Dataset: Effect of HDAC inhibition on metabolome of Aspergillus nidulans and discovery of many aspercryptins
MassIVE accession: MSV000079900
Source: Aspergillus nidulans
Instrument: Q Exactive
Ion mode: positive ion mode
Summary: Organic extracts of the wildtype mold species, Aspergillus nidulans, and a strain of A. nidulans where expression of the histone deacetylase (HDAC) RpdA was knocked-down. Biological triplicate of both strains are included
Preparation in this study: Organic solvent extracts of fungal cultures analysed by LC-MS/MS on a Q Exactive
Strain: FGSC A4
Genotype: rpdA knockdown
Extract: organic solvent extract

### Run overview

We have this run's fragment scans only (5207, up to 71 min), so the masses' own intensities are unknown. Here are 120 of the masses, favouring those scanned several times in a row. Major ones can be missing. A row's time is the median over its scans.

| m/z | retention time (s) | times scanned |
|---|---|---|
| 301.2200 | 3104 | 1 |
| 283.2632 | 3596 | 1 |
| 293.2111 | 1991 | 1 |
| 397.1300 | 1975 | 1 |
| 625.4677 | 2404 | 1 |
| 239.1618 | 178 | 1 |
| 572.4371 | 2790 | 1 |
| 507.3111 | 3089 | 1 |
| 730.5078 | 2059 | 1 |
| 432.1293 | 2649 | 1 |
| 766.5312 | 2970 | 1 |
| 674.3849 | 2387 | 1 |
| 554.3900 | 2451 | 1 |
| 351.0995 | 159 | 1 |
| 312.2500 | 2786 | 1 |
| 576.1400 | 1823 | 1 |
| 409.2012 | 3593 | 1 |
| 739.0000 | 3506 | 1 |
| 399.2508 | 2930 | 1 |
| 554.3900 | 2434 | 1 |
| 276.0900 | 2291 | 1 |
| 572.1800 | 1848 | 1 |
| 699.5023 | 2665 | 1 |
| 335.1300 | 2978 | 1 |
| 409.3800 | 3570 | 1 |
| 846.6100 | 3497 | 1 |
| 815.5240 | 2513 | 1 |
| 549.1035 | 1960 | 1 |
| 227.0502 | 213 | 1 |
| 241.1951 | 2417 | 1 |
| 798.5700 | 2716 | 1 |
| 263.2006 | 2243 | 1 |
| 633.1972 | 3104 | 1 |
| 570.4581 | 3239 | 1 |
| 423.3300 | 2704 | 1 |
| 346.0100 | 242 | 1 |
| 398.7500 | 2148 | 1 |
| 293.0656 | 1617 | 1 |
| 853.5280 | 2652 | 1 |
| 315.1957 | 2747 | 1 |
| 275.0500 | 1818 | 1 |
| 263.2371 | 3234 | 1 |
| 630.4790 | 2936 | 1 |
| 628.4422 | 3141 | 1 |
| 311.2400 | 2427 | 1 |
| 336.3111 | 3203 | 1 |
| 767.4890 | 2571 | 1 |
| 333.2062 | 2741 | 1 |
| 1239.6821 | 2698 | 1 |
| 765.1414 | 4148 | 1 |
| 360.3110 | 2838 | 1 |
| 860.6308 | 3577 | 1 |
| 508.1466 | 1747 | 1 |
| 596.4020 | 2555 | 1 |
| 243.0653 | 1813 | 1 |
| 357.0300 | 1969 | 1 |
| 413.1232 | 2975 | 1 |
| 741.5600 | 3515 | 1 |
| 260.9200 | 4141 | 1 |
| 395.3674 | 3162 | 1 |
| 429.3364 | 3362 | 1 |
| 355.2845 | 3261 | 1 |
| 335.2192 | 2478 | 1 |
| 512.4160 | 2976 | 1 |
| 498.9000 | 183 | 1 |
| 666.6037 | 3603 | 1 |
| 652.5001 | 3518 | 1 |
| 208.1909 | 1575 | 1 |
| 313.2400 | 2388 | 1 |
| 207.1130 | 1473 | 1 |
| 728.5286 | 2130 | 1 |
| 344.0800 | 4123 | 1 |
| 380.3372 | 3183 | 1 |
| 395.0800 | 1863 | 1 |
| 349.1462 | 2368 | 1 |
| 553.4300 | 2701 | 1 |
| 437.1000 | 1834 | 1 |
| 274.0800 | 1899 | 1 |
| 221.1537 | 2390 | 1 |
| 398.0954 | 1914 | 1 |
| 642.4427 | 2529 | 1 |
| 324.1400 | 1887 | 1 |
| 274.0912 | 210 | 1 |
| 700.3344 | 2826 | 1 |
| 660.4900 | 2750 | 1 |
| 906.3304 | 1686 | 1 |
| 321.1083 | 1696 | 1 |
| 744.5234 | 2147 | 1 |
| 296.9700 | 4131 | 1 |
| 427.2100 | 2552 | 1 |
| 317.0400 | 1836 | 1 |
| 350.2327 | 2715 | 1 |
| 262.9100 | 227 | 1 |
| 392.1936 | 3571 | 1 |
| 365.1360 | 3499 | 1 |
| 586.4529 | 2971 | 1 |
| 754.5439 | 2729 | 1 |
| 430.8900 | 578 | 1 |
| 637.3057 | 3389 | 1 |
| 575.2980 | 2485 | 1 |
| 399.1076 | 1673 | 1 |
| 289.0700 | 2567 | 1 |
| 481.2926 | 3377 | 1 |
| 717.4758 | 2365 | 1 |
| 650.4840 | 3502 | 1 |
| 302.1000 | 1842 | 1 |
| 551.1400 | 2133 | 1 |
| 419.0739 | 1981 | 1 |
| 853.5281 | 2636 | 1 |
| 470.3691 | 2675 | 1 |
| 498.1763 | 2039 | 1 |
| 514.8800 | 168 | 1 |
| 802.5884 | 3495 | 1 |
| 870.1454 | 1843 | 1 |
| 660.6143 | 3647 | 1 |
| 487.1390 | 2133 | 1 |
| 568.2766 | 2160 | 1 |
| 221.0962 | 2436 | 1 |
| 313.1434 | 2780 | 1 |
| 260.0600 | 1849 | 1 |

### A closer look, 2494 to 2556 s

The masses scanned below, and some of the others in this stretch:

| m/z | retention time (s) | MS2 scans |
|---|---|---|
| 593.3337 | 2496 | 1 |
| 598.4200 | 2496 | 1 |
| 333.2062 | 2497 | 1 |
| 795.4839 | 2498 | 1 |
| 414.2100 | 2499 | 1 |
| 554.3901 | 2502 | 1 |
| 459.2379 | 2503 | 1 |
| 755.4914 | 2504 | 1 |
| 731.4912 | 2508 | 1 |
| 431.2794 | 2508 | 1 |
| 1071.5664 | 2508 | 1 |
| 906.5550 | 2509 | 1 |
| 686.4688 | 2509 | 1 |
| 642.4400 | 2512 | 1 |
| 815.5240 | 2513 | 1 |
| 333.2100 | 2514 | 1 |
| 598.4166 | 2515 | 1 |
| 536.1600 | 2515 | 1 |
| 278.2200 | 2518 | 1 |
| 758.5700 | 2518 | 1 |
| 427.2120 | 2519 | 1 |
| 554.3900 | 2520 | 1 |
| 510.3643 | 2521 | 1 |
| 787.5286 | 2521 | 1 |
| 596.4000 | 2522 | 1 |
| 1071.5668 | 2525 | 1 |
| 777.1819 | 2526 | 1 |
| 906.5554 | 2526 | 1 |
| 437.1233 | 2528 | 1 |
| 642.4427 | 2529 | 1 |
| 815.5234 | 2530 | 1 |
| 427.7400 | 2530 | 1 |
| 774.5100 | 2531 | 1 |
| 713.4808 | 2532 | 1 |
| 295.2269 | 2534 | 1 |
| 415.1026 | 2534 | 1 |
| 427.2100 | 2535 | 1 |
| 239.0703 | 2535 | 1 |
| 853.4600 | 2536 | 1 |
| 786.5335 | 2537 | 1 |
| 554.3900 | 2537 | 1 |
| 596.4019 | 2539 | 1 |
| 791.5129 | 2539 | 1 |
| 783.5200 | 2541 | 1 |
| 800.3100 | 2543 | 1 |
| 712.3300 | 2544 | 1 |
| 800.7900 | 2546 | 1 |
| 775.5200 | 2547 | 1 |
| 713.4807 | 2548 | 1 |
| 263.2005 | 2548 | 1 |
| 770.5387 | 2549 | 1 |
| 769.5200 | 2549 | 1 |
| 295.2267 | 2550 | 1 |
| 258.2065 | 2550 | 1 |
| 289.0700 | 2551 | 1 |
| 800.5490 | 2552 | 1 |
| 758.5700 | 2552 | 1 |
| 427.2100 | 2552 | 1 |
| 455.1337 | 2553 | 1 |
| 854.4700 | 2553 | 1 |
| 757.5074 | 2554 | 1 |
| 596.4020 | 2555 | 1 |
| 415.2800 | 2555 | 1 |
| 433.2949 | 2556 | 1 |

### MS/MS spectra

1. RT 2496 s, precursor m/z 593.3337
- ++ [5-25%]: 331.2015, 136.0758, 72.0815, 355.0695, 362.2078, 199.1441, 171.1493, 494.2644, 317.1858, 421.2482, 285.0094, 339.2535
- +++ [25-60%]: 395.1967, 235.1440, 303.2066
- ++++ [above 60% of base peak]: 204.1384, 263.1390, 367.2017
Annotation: C33H45N4O6+; most likely C33H44N4O6 as [M+H]+. No structure assigned. Likely class: Carboxylic acids and derivatives.
Fragment ions: m/z 494.2644 C28H36N3O5+ loss of C5H9NO; m/z 421.2482 C26H33N2O3+; m/z 395.1967 C23H27N2O4+; m/z 367.2017 C22H27N2O3+; m/z 362.2078 C19H28N3O4+; m/z 355.0695 C16H11N4O6+; m/z 331.2015 C19H27N2O3+; m/z 317.1858 C18H25N2O3+; m/z 303.2066 C18H27N2O2+; m/z 263.1390 C14H19N2O3+; m/z 235.1440 C13H19N2O2+; m/z 204.1384 C13H18NO+; m/z 199.1441 C10H19N2O2+; m/z 171.1493 C9H19N2O+; m/z 136.0758 C8H10NO+; m/z 72.0815 C4H10N+

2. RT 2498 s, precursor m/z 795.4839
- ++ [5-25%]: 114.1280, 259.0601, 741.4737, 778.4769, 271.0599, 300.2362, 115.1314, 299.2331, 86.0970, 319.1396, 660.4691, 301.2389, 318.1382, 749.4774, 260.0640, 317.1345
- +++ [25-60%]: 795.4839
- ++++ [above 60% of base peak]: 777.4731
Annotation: Neutral losses: H2O to 777.4731. Small ions: 114.1280 C7H16N+, 86.0970 C5H12N+. No confident formula. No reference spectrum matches.

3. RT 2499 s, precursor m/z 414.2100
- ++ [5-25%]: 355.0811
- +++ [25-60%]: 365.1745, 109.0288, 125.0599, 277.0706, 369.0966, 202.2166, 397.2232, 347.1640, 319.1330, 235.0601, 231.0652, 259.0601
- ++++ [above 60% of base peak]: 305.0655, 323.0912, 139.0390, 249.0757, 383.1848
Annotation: Small ions: 109.0288 C6H5O2+. No confident formula. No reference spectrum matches.

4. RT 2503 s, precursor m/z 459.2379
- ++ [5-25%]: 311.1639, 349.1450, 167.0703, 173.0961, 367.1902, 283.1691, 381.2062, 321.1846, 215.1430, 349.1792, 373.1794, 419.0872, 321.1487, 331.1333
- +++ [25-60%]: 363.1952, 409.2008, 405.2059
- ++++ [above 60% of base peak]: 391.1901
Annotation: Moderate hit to Preaustinoid A2, C=C1C2(C)CC3C4(C)C=CC(=O)OC(C)(C)C4CCC3(C)C1(C(=O)OC)C(=O)C(C)(O)C2=O; C26H34O7 as [M+H]+. The formula is firmer than the structure. (Organic acids and derivatives / Carboxylic acids and derivatives).
Fragment ions: m/z 409.2008 C25H29O5+; m/z 405.2059 C26H29O4+ loss of 3 H2O; m/z 391.1901 C25H27O4+; m/z 381.2062 C24H29O4+ loss of C2H6O3; m/z 373.1794 C25H25O3+; m/z 367.1902 C23H27O4+ loss of C3H8O3; m/z 363.1952 C24H27O3+; m/z 349.1792 C23H25O3+; m/z 321.1846 C22H25O2+; m/z 311.1639 C20H23O3+; m/z 283.1691 C19H23O2+; m/z 215.1430 C15H19O+; m/z 173.0961 C12H13O+

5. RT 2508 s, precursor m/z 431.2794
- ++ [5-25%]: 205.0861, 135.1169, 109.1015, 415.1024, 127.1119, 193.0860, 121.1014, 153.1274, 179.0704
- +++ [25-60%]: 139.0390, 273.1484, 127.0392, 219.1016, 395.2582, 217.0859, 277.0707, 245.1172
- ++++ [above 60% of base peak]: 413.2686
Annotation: Composition C26H39O5+; not identified further.
Fragment ions: m/z 413.2686 C26H37O4+ loss of H2O; m/z 395.2582 C26H35O3+ loss of 2 H2O; m/z 273.1484 C17H21O3+; m/z 245.1172 C15H17O3+; m/z 219.1016 C13H15O3+; m/z 217.0859 C13H13O3+; m/z 205.0861 C12H13O3+; m/z 193.0860 C11H13O3+; m/z 179.0704 C10H11O3+; m/z 153.1274 C10H17O+; m/z 139.0390 C7H7O3+; m/z 135.1169 C10H15+; m/z 127.1119 C8H15O+; m/z 127.0392 C6H7O3+; m/z 121.1014 C9H13+; m/z 109.1015 C8H13+

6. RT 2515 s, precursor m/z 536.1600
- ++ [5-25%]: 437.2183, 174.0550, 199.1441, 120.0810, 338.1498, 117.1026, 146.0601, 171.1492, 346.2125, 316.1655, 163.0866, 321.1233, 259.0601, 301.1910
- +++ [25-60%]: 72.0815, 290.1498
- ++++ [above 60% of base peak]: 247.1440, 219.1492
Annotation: Small ions: 120.0810 C8H10N+, 117.1026 C5H13N2O+, 72.0815 C4H10N+. Commonly read as 120.0810 (phenylalanine immonium), though other structures fit. No confident formula. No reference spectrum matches.

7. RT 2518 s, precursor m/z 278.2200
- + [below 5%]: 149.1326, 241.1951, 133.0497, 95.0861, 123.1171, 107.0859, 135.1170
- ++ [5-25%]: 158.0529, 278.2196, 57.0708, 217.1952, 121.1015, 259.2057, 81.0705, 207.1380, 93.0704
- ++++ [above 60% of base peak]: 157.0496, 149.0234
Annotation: Small ions: 81.0705 C6H9+, 57.0708 C4H9+. No confident formula. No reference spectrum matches.

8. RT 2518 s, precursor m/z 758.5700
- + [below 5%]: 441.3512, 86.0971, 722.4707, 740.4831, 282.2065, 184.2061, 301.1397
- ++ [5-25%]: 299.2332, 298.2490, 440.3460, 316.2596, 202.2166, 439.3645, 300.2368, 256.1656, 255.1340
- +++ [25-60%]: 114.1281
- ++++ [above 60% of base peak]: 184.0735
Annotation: PC 34:2, C42H80NO8P, [M+H]+; phosphatidylcholine by its class-specific fragments. Only the total of carbons and double bonds is known.
Fragment ions: m/z 282.2065 C16H28NO3+; m/z 202.2166 C12H28NO+; m/z 184.0735 C5H15NO4P+; m/z 114.1281 C7H16N+; m/z 86.0971 C5H12N+

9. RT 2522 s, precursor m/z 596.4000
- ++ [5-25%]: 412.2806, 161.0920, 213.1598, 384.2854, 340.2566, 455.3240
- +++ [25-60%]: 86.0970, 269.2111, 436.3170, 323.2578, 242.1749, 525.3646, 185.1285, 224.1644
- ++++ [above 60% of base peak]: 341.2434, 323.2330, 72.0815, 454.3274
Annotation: C30H54N5O7+; most likely C30H53N5O7 as [M+H]+. No structure assigned. Likely class: Peptidomimetics.
Fragment ions: m/z 525.3646 C27H49N4O6+ loss of C3H5NO; m/z 455.3240 C23H43N4O5+; m/z 436.3170 C24H42N3O4+; m/z 412.2806 C21H38N3O5+; m/z 384.2854 C20H38N3O4+; m/z 341.2434 C18H33N2O4+; m/z 340.2566 C13H34N5O5+; m/z 323.2330 C18H31N2O3+; m/z 269.2111 C16H29O3+; m/z 242.1749 C13H24NO3+; m/z 224.1644 C13H22NO2+; m/z 213.1598 C11H21N2O2+; m/z 185.1285 C9H17N2O2+; m/z 161.0920 C6H13N2O3+; m/z 86.0970 C5H12N+; m/z 72.0815 C4H10N+

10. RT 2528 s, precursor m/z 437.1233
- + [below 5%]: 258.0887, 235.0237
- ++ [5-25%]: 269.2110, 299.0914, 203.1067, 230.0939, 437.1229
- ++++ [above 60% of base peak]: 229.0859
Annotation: Composition C24H21O8+; not identified further.
Fragment ions: m/z 437.1229 C24H21O8+ precursor; m/z 299.0914 C17H15O5+; m/z 229.0859 C14H13O3+; m/z 203.1067 C13H15O2+

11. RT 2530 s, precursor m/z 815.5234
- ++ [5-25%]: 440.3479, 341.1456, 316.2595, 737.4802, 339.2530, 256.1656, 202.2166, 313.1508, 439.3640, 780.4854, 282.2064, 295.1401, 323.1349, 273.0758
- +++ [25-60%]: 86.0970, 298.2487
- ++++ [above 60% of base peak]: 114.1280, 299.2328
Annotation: Neutral losses: H2O + NH3 to 780.4854, C6H6 to 737.4802. Small ions: 114.1280 C7H16N+, 86.0970 C5H12N+. No confident formula. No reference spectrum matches.

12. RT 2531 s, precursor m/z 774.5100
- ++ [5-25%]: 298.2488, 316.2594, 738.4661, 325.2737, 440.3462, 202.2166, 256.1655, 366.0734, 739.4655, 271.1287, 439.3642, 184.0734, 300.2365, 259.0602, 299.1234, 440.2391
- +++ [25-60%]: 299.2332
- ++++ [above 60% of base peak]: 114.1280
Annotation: Small ions: 114.1280 C7H16N+. No confident formula. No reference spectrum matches.

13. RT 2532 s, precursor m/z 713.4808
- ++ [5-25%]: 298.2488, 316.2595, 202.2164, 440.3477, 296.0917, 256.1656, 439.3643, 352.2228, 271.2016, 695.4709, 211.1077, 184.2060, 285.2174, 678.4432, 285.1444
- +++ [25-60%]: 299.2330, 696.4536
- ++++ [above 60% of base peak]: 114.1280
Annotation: Tentative composition C35H65N6O9+.
Fragment ions: m/z 696.4536 C35H62N5O9+ loss of NH3; m/z 695.4709 C35H63N6O8+ loss of H2O; m/z 678.4432 C35H60N5O8+ loss of H2O + NH3; m/z 439.3643 C24H47N4O3+; m/z 316.2595 C16H34N3O3+; m/z 299.2330 C16H31N2O3+; m/z 298.2488 C16H32N3O2+; m/z 296.0917 C17H14NO4+; m/z 285.2174 C15H29N2O3+; m/z 285.1444 C13H21N2O5+; m/z 271.2016 C14H27N2O3+; m/z 256.1656 C12H22N3O3+; m/z 211.1077 C10H15N2O3+; m/z 202.2164 C12H28NO+; m/z 184.2060 C12H26N+; m/z 114.1280 C7H16N+

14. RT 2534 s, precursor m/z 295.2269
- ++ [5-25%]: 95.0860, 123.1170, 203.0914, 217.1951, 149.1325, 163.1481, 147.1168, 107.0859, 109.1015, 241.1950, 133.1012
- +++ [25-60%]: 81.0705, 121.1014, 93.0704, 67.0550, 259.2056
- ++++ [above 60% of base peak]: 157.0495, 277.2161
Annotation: Composition C18H31O3+; not identified further.
Fragment ions: m/z 277.2161 C18H29O2+ loss of H2O; m/z 259.2056 C18H27O+ loss of 2 H2O; m/z 241.1950 C18H25+ loss of 3 H2O; m/z 217.1951 C16H25+ loss of C2H6O3; m/z 163.1481 C12H19+; m/z 149.1325 C11H17+; m/z 147.1168 C11H15+; m/z 133.1012 C10H13+; m/z 123.1170 C9H15+; m/z 121.1014 C9H13+; m/z 109.1015 C8H13+; m/z 107.0859 C8H11+; m/z 95.0860 C7H11+; m/z 93.0704 C7H9+; m/z 81.0705 C6H9+; m/z 67.0550 C5H7+

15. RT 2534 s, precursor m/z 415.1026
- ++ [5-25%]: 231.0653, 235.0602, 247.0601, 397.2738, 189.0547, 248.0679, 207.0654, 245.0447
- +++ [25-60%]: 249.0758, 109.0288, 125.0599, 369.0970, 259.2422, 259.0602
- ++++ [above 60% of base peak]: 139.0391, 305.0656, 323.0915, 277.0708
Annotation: Composition C21H19O9+; not identified further. Likely class: Benzene and substituted derivatives.
Fragment ions: m/z 369.0970 C20H17O7+ loss of CH2O2; m/z 323.0915 C19H15O5+ loss of C2H4O4; m/z 305.0656 C15H13O7+; m/z 277.0708 C14H13O6+; m/z 259.0602 C14H11O5+; m/z 249.0758 C13H13O5+; m/z 248.0679 C13H12O5+•; m/z 247.0601 C13H11O5+; m/z 245.0447 C13H9O5+; m/z 235.0602 C12H11O5+; m/z 231.0653 C13H11O4+; m/z 207.0654 C11H11O4+; m/z 189.0547 C11H9O3+; m/z 139.0391 C7H7O3+; m/z 125.0599 C7H9O2+; m/z 109.0288 C6H5O2+

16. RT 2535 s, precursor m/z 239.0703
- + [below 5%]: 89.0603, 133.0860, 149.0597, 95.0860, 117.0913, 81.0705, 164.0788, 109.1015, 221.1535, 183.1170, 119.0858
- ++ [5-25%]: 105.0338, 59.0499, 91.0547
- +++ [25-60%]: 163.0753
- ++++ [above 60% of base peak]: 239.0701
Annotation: Composition C15H11O3+; not identified further.

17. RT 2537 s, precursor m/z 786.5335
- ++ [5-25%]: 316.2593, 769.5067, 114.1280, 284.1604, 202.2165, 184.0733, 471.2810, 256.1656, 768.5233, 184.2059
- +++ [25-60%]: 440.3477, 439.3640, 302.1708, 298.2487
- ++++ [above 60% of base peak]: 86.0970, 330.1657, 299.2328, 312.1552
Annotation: Neutral losses: NH3 to 769.5067. Small ions: 114.1280 C7H16N+, 86.0970 C5H12N+. No confident formula. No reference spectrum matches.

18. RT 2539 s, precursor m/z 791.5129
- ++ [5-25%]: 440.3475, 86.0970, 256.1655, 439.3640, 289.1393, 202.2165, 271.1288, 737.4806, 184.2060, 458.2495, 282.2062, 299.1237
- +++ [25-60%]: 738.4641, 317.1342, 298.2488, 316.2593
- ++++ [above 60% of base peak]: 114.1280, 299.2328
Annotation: Neutral losses: 3 H2O to 737.4806. Small ions: 114.1280 C7H16N+, 86.0970 C5H12N+. Commonly read as 86.0970 (leucine or isoleucine immonium), though other structures fit. No confident formula. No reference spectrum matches.

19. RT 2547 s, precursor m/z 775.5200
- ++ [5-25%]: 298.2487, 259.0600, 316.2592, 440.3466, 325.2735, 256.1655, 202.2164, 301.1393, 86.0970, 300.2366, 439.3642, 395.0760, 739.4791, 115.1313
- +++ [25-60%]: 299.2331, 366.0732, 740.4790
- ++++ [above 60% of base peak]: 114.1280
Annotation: Small ions: 114.1280 C7H16N+, 86.0970 C5H12N+. No confident formula. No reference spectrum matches.

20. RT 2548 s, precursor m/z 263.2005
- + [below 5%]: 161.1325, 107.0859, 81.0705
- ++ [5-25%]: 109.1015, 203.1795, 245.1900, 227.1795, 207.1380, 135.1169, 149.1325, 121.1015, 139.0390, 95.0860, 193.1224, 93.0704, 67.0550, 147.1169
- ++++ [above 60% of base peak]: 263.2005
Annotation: Composition C17H27O2+; not identified further.
Fragment ions: m/z 263.2005 C17H27O2+ precursor; m/z 245.1900 C17H25O+ loss of H2O; m/z 227.1795 C17H23+ loss of 2 H2O; m/z 207.1380 C13H19O2+ loss of C4H8; m/z 203.1795 C15H23+ loss of C2H4O2; m/z 193.1224 C12H17O2+ loss of C5H10; m/z 161.1325 C12H17+; m/z 149.1325 C11H17+; m/z 147.1169 C11H15+; m/z 135.1169 C10H15+; m/z 121.1015 C9H13+; m/z 109.1015 C8H13+; m/z 107.0859 C8H11+; m/z 95.0860 C7H11+; m/z 93.0704 C7H9+; m/z 81.0705 C6H9+; m/z 67.0550 C5H7+

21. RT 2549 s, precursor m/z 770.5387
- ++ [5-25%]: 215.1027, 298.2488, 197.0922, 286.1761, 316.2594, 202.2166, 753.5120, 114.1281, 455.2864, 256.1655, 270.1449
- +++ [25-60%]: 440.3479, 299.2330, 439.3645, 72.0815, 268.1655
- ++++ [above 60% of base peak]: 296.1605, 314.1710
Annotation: Neutral losses: NH3 to 753.5120. Small ions: 114.1281 C7H16N+, 72.0815 C4H10N+. No confident formula. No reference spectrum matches.

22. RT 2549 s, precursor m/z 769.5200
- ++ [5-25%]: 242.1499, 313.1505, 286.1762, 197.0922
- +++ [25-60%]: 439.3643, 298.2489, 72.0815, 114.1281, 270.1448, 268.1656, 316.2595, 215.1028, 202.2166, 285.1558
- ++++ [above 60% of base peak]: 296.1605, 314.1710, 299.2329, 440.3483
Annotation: Small ions: 114.1281 C7H16N+, 72.0815 C4H10N+. No confident formula. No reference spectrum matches.

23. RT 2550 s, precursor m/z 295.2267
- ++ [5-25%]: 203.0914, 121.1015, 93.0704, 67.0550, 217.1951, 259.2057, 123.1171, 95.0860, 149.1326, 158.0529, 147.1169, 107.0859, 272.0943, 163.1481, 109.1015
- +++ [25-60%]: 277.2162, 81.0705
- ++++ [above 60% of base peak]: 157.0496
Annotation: Composition C18H31O3+; not identified further.
Fragment ions: m/z 277.2162 C18H29O2+ loss of H2O; m/z 259.2057 C18H27O+ loss of 2 H2O; m/z 217.1951 C16H25+ loss of C2H6O3; m/z 163.1481 C12H19+; m/z 149.1326 C11H17+; m/z 147.1169 C11H15+; m/z 123.1171 C9H15+; m/z 121.1015 C9H13+; m/z 109.1015 C8H13+; m/z 107.0859 C8H11+; m/z 95.0860 C7H11+; m/z 93.0704 C7H9+; m/z 81.0705 C6H9+; m/z 67.0550 C5H7+

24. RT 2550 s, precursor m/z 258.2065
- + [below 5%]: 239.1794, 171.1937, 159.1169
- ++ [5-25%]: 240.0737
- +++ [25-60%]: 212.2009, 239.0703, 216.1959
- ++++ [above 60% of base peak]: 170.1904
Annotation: C14H28NO3+; most likely C14H27NO3 as [M+H]+. No structure assigned. Likely class: Carboxylic acids and derivatives.
Fragment ions: m/z 216.1959 C12H26NO2+ loss of C2H2O; m/z 212.2009 C13H26NO+ loss of CH2O2; m/z 170.1904 C11H24N+ loss of C3H4O3
Ranked candidates for C14H27NO3 [M+H]+: 2-acetamidododecanoic acid, CCCCCCCCCCC(NC(C)=O)C(=O)O, p=43%; other, p=57%

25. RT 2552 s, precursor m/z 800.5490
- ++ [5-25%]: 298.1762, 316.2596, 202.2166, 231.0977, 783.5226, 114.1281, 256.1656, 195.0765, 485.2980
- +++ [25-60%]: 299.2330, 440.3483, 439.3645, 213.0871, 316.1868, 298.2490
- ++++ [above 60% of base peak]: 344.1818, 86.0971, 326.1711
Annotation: Neutral losses: NH3 to 783.5226. Small ions: 114.1281 C7H16N+, 86.0971 C5H12N+. Commonly read as 86.0971 (leucine or isoleucine immonium), though other structures fit. No confident formula. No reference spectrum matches.

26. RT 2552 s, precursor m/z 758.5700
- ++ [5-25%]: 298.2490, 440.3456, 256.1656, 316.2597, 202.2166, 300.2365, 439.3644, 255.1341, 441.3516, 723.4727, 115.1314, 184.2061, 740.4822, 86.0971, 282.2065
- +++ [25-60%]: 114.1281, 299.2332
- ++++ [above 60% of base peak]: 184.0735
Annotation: Lipid: PC 34:2 (C42H80NO8P, [M+H]+).
Fragment ions: m/z 441.3516 C26H50O3P+; m/z 282.2065 C16H28NO3+; m/z 202.2166 C12H28NO+; m/z 184.2061 C12H26N+; m/z 184.0735 C5H15NO4P+; m/z 114.1281 C7H16N+; m/z 86.0971 C5H12N+

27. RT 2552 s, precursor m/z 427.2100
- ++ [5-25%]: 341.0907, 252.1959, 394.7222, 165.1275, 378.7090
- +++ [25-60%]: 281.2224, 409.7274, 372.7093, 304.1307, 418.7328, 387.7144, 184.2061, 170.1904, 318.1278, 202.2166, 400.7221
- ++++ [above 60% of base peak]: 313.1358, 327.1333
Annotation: Small ions: 170.1904 C11H24N+. No confident formula. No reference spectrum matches.

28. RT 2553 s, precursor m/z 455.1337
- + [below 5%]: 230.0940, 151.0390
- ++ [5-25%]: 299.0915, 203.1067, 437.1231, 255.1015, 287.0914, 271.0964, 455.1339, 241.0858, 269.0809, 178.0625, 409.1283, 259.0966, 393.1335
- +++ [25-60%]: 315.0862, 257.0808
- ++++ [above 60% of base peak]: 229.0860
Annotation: C24H23O9+; most likely C24H22O9 as [M+H]+. No structure assigned.
Fragment ions: m/z 455.1339 C24H23O9+ precursor; m/z 437.1231 C24H21O8+ loss of H2O; m/z 409.1283 C23H21O7+ loss of CH2O2; m/z 393.1335 C23H21O6+ loss of CH2O3; m/z 315.0862 C17H15O6+; m/z 299.0915 C17H15O5+; m/z 287.0914 C16H15O5+; m/z 271.0964 C16H15O4+; m/z 269.0809 C16H13O4+; m/z 259.0966 C15H15O4+; m/z 257.0808 C15H13O4+; m/z 255.1015 C16H15O3+; m/z 241.0858 C15H13O3+; m/z 229.0860 C14H13O3+; m/z 203.1067 C13H15O2+; m/z 151.0390 C8H7O3+

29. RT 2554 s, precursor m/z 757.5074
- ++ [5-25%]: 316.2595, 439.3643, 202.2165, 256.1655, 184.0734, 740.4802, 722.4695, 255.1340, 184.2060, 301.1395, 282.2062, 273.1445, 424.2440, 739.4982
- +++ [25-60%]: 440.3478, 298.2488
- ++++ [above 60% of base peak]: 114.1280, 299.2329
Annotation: Tentative composition C37H69N6O10+.
Fragment ions: m/z 740.4802 C37H66N5O10+ loss of NH3; m/z 739.4982 C37H67N6O9+ loss of H2O; m/z 722.4695 C37H64N5O9+ loss of H2O + NH3; m/z 439.3643 C24H47N4O3+; m/z 316.2595 C16H34N3O3+; m/z 301.1395 C13H21N2O6+; m/z 299.2329 C16H31N2O3+; m/z 298.2488 C16H32N3O2+; m/z 282.2062 C16H28NO3+; m/z 273.1445 C12H21N2O5+; m/z 256.1655 C12H22N3O3+; m/z 255.1340 C12H19N2O4+; m/z 202.2165 C12H28NO+; m/z 184.2060 C12H26N+; m/z 114.1280 C7H16N+

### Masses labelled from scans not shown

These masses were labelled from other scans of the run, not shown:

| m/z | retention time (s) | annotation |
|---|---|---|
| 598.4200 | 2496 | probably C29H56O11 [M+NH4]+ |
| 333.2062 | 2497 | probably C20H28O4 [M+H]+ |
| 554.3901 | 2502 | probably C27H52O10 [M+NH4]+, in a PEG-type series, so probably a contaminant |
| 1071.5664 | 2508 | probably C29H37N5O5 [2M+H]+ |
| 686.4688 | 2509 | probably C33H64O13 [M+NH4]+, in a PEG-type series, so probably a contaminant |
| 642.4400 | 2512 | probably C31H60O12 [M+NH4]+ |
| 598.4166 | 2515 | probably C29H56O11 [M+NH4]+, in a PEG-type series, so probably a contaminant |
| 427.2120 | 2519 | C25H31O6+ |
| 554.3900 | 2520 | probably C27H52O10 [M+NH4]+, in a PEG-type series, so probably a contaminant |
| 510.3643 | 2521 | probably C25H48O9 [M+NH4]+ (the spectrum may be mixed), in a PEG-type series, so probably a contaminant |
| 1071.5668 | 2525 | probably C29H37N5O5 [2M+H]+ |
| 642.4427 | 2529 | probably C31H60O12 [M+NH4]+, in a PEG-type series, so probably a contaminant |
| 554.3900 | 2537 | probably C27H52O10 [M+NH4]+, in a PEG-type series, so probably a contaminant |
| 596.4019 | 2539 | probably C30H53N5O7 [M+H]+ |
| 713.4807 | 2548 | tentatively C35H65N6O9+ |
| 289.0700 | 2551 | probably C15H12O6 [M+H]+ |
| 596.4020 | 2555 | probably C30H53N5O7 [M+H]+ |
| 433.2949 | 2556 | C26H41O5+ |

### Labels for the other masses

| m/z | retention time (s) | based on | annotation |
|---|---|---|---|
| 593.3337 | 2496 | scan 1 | probably C33H44N4O6 [M+H]+ |
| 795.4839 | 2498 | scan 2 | no label |
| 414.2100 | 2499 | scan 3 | no label |
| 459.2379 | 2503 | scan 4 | tentatively Preaustinoid A2 or an isomer, C26H34O7 [M+H]+ |
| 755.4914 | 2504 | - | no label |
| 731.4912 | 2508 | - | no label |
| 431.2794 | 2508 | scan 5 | C26H39O5+ |
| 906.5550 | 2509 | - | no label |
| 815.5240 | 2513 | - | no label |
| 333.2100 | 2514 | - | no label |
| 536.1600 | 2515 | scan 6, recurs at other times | no label (perhaps background, or a peak's tail) |
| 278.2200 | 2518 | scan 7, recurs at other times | no label (perhaps background, or a peak's tail) |
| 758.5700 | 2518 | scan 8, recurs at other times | PC 34:2, C42H80NO8P [M+H]+ (perhaps background, or a peak's tail) |
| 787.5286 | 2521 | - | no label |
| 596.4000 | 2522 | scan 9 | probably C30H53N5O7 [M+H]+ |
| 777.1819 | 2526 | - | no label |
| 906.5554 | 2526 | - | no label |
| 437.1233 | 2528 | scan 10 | C24H21O8+ |
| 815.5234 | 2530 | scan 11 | no label |
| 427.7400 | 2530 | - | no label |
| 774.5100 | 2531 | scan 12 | no label |
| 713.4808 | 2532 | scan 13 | tentatively C35H65N6O9+ |
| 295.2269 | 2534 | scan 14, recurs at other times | C18H31O3+ (perhaps background, or a peak's tail) |
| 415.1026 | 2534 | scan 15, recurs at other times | C21H19O9+ (perhaps background, or a peak's tail) |
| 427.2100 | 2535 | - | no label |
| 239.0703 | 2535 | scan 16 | probably C15H11O3+ |
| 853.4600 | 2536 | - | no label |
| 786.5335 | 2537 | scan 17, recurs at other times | no label (perhaps background, or a peak's tail) |
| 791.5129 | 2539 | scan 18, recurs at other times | no label (perhaps background, or a peak's tail) |
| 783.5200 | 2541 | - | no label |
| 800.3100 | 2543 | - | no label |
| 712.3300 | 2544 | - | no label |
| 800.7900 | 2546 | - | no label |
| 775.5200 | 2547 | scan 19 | no label |
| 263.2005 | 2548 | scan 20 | C17H27O2+ |
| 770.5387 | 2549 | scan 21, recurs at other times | no label (perhaps background, or a peak's tail) |
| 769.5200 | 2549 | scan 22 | no label |
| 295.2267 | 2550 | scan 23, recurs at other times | C18H31O3+ (perhaps background, or a peak's tail) |
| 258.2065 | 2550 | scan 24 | probably C14H27NO3 [M+H]+ |
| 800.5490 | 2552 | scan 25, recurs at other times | no label (perhaps background, or a peak's tail) |
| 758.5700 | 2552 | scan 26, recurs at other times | PC 34:2, C42H80NO8P [M+H]+ (perhaps background, or a peak's tail) |
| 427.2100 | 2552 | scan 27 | no label |
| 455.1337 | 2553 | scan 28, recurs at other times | probably C24H22O9 [M+H]+ (perhaps background, or a peak's tail) |
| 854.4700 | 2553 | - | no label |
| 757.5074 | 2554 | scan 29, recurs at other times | tentatively C37H69N6O10+ (perhaps background, or a peak's tail) |
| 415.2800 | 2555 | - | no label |